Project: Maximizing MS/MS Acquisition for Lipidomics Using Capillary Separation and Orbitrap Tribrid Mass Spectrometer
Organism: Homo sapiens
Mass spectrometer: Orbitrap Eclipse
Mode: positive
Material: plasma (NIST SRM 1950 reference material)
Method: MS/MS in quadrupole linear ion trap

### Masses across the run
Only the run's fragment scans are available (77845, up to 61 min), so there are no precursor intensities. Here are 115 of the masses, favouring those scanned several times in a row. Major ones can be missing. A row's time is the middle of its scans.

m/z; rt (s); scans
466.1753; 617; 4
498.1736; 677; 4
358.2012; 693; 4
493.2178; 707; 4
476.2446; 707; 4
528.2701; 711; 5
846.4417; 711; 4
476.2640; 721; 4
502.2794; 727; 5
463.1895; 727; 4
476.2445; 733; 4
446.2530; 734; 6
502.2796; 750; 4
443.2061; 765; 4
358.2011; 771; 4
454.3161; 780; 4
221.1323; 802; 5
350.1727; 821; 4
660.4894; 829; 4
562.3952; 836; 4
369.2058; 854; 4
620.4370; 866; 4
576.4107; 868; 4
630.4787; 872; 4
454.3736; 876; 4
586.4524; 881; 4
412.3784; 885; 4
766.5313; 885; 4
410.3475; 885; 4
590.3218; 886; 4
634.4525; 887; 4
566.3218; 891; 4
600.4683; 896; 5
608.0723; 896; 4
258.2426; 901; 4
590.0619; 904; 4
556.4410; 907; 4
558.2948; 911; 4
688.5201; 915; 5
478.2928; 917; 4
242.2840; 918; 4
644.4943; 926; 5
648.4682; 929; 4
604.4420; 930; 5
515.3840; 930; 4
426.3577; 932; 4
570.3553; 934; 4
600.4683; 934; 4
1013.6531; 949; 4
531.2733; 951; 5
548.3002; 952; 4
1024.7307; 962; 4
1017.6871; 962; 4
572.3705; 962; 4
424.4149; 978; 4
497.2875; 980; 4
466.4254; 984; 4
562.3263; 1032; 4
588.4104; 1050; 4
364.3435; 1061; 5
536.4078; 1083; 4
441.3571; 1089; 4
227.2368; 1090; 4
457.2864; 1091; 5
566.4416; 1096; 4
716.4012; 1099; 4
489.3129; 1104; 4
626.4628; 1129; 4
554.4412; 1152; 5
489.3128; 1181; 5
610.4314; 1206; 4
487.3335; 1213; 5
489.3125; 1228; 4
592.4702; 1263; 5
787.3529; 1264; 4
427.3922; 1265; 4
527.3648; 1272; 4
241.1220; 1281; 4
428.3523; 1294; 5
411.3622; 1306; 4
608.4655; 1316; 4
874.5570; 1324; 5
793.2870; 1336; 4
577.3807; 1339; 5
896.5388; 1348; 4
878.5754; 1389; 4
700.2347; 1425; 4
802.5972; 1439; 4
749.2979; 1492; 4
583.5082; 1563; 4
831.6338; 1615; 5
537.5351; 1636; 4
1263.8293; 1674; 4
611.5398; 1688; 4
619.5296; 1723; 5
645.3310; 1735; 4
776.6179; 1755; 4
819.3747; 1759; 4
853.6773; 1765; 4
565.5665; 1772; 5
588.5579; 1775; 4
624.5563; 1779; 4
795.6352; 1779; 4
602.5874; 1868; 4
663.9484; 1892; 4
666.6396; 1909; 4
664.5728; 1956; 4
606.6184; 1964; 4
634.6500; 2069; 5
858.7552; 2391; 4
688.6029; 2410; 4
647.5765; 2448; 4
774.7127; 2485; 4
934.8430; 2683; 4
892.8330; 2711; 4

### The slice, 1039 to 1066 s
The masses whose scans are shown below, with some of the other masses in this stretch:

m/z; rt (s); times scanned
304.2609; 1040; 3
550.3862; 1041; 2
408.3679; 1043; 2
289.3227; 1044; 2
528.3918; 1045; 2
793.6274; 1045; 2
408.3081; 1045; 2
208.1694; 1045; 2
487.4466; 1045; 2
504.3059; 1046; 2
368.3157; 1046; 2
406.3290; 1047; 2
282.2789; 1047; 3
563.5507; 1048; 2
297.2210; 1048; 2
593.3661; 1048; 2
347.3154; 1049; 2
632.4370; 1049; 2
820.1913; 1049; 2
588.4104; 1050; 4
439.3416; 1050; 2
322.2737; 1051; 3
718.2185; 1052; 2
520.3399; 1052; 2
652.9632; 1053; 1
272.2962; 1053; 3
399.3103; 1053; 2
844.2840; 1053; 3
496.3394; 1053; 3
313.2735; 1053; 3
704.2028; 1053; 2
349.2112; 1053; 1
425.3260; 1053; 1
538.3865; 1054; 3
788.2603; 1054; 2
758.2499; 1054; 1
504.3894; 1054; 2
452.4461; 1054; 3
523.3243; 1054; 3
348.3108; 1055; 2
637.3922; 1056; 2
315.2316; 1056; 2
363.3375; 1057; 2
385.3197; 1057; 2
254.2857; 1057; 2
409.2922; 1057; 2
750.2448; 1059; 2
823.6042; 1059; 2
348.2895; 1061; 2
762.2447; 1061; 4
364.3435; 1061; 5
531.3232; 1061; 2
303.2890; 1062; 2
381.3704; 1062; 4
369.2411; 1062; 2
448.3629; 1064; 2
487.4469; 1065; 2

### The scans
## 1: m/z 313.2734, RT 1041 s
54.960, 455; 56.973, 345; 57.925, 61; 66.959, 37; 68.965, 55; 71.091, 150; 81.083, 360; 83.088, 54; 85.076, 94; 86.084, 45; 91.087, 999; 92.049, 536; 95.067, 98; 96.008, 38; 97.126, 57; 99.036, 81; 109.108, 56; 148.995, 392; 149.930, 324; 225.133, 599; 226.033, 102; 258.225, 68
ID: Formula: undetermined. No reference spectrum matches.

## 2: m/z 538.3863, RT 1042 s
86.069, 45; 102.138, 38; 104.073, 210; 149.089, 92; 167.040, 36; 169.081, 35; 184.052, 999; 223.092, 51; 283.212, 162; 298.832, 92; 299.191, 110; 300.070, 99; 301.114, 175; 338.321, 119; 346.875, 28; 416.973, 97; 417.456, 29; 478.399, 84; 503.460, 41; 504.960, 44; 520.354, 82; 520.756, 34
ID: Best ion formula, uncertain: C27H57NO7P+. Class: Glycerophospholipids.

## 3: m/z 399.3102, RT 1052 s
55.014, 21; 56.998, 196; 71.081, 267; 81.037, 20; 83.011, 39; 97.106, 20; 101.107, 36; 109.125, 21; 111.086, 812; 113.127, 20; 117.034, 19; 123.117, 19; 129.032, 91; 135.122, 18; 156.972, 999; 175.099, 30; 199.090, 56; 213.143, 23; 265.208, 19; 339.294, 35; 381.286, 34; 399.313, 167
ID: Composition C23H43O5+; not identified further. This scan alone may not settle the call. Some main peaks are unassigned, so the spectrum may be mixed.

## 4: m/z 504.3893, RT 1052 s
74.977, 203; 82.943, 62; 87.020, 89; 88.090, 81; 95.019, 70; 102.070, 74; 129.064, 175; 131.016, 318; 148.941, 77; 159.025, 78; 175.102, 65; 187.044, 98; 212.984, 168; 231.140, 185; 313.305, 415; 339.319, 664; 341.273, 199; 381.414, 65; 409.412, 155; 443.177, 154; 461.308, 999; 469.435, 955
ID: Composition C27H54NO7+; not identified further. This scan alone may not settle the call. Some main peaks are unassigned, so the spectrum may be mixed.

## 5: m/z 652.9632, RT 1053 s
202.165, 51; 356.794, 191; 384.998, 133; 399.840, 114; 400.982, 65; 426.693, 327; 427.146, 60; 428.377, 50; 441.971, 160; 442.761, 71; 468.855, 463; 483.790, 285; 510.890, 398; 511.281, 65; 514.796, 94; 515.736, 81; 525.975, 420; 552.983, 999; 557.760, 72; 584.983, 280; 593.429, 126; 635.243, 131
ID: Likely inorganic or metal-containing ion.

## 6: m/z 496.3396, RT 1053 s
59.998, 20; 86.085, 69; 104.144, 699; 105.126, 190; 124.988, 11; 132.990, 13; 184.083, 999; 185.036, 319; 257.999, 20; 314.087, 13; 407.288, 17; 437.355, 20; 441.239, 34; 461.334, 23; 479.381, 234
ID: Best ion formula, uncertain: C24H51NO7P+. This scan alone may not settle the call.

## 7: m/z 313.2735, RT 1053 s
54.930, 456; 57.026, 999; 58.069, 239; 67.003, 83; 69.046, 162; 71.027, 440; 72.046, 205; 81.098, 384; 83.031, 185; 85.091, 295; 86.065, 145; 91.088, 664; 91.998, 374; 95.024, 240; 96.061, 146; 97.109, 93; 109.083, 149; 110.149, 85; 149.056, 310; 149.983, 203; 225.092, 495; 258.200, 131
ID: Composition C19H37O3+; not identified further. This scan alone may not settle the call. Some main peaks are unassigned, so the spectrum may be mixed.

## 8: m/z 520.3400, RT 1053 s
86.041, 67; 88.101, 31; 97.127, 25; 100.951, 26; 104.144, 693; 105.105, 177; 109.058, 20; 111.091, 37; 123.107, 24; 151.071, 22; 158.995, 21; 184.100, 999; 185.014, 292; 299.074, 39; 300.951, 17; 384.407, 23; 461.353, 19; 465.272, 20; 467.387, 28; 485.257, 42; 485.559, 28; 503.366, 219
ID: Best ion formula, uncertain: C26H51NO7P+.

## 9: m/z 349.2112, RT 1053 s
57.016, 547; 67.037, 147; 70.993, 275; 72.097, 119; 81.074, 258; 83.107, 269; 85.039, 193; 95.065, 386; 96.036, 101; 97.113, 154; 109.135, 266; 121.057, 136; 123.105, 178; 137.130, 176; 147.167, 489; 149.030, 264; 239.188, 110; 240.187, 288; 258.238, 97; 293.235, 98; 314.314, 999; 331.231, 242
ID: Formula: undetermined. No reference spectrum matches.

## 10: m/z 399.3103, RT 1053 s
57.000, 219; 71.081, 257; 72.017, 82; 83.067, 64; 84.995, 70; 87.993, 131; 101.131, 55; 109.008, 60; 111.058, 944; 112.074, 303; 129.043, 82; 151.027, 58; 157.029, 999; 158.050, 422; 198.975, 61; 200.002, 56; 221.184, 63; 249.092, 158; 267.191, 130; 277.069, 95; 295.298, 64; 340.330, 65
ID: Composition C23H43O5+; not identified further. This scan alone may not settle the call. Some main peaks are unassigned, so the spectrum may be mixed.

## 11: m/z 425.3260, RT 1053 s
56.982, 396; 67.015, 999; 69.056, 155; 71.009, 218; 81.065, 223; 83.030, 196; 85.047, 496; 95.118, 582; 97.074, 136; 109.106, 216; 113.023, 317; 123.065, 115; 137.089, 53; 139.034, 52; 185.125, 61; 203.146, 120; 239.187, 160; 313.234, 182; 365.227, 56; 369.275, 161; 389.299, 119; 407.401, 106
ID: Composition C25H45O5+; not identified further. This scan alone may not settle the call. Some main peaks are unassigned, so the spectrum may be mixed.

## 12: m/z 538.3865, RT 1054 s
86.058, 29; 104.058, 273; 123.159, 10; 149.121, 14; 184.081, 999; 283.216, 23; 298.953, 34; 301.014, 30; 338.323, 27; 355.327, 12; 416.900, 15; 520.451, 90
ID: Best ion formula, uncertain: C27H57NO7P+. This scan alone may not settle the call.

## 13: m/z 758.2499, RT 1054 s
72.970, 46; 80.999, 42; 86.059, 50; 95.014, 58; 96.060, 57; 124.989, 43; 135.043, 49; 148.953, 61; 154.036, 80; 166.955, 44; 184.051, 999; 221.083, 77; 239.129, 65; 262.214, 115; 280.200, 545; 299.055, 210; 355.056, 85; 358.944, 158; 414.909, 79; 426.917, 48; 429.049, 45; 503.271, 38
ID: Best ion formula, uncertain: C33H44NO19+. This scan alone may not settle the call.
Peaks: 429.049 = C13H17O16+; 299.055 = C16H11O6+; 184.051 = C12H8O2+•; 135.043 = C8H7O2+

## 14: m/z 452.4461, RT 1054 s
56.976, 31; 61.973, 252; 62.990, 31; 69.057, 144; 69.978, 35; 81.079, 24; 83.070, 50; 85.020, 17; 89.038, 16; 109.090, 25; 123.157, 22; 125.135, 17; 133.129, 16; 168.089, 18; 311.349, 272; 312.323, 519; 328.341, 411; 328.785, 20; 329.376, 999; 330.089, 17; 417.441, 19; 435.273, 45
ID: Composition C29H58NO2+; not identified further. This scan alone may not settle the call.

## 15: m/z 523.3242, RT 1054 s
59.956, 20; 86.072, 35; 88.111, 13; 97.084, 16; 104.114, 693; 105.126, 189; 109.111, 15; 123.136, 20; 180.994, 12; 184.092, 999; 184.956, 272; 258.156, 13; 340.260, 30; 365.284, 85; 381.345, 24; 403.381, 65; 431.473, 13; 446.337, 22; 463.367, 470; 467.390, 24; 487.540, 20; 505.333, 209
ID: Composition C27H48NaO8+; not identified further. This scan alone may not settle the call. Some main peaks are unassigned, so the spectrum may be mixed.

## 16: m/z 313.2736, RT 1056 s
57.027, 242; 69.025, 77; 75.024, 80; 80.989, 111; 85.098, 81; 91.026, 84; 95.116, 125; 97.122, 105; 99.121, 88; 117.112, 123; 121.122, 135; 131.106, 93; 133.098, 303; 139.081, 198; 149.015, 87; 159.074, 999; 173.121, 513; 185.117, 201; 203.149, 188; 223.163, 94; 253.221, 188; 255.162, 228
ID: Best ion formula, uncertain: C19H37O3+. Some main peaks are unassigned, so the spectrum may be mixed.

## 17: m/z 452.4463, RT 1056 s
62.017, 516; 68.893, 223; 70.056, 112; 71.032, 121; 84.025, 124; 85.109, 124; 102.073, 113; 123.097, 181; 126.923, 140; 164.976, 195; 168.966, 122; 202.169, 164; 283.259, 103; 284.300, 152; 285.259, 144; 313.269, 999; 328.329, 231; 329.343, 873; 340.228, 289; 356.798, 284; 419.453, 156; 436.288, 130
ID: Composition C29H58NO2+; not identified further. This scan alone may not settle the call. Some main peaks are unassigned, so the spectrum may be mixed.

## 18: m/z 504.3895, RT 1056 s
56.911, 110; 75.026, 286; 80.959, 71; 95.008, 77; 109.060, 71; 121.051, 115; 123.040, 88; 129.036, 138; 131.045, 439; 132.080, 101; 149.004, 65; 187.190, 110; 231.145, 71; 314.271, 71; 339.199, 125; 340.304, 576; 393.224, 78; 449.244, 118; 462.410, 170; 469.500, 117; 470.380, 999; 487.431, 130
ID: Composition C27H54NO7+; not identified further. This scan alone may not settle the call.

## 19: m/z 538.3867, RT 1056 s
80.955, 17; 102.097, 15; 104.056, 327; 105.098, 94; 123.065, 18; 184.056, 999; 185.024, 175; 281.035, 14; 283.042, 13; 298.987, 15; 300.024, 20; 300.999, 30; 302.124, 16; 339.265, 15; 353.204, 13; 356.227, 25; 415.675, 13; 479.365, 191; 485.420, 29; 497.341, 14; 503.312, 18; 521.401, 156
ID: Composition C27H57NO7P+; not identified further. This scan alone may not settle the call.

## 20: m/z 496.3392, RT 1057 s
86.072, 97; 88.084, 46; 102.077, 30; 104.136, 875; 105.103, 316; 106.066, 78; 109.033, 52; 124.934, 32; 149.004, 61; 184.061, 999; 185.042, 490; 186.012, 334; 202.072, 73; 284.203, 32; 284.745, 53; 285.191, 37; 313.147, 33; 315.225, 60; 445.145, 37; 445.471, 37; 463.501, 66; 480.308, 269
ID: Best ion formula, uncertain: C24H51NO7P+. This scan alone may not settle the call. Some main peaks are unassigned, so the spectrum may be mixed.

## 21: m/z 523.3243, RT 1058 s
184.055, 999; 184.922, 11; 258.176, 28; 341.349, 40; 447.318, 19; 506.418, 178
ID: Composition C27H48NaO8+; not identified further. This scan alone may not settle the call.

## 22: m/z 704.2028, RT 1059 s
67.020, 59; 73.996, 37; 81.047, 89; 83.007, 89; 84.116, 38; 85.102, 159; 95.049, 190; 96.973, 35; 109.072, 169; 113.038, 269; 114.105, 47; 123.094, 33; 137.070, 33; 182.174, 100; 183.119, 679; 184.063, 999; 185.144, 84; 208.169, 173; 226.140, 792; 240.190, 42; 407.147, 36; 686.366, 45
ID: Formula: undetermined. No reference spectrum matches.

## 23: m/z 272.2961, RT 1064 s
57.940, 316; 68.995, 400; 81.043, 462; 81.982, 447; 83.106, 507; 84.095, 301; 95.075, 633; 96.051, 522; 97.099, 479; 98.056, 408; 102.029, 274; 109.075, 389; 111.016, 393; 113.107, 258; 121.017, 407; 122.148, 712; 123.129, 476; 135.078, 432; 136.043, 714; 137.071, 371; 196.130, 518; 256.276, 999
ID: Formula: undetermined. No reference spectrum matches.

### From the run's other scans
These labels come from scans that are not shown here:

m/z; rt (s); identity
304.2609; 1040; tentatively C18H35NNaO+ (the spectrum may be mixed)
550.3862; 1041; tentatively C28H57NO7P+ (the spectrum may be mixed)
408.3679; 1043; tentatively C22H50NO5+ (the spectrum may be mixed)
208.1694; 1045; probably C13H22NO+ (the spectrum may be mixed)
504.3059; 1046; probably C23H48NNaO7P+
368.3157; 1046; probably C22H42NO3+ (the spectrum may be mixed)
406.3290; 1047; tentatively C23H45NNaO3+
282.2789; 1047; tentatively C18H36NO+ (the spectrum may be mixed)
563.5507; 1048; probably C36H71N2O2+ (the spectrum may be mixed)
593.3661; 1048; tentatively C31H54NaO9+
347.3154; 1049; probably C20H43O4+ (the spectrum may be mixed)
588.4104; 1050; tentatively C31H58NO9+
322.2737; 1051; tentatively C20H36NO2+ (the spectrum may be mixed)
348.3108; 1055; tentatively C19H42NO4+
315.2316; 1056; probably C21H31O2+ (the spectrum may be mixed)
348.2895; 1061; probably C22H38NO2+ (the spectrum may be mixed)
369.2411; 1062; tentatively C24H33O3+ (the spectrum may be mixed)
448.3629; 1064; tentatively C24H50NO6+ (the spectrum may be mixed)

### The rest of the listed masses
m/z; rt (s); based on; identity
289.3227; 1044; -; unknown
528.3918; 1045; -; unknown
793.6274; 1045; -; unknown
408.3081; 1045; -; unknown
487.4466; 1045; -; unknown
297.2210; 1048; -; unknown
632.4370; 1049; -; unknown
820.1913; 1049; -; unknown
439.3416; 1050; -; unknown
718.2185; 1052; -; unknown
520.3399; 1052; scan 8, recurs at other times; tentatively C26H51NO7P+ (perhaps background, or a peak's tail)
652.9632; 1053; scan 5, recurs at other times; probably an inorganic or metal-containing ion (perhaps background, or a peak's tail)
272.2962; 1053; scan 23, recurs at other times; unknown (perhaps background, or a peak's tail)
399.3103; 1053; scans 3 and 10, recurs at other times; probably C23H43O5+ (the spectrum may be mixed) (perhaps background, or a peak's tail)
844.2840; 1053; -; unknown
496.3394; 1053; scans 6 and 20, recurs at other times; tentatively C24H51NO7P+ (perhaps background, or a peak's tail)
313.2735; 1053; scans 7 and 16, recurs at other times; probably C19H37O3+ (the spectrum may be mixed) (perhaps background, or a peak's tail)
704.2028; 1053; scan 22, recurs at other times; unknown (perhaps background, or a peak's tail)
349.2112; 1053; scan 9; unknown
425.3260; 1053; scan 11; probably C25H45O5+ (the spectrum may be mixed)
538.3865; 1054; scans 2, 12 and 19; tentatively C27H57NO7P+
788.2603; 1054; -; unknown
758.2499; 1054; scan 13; tentatively C33H44NO19+
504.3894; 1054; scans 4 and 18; probably C27H54NO7+ (the spectrum may be mixed)
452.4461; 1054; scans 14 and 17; probably C29H58NO2+
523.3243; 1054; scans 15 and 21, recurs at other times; probably C27H48NaO8+ (the spectrum may be mixed) (perhaps background, or a peak's tail)
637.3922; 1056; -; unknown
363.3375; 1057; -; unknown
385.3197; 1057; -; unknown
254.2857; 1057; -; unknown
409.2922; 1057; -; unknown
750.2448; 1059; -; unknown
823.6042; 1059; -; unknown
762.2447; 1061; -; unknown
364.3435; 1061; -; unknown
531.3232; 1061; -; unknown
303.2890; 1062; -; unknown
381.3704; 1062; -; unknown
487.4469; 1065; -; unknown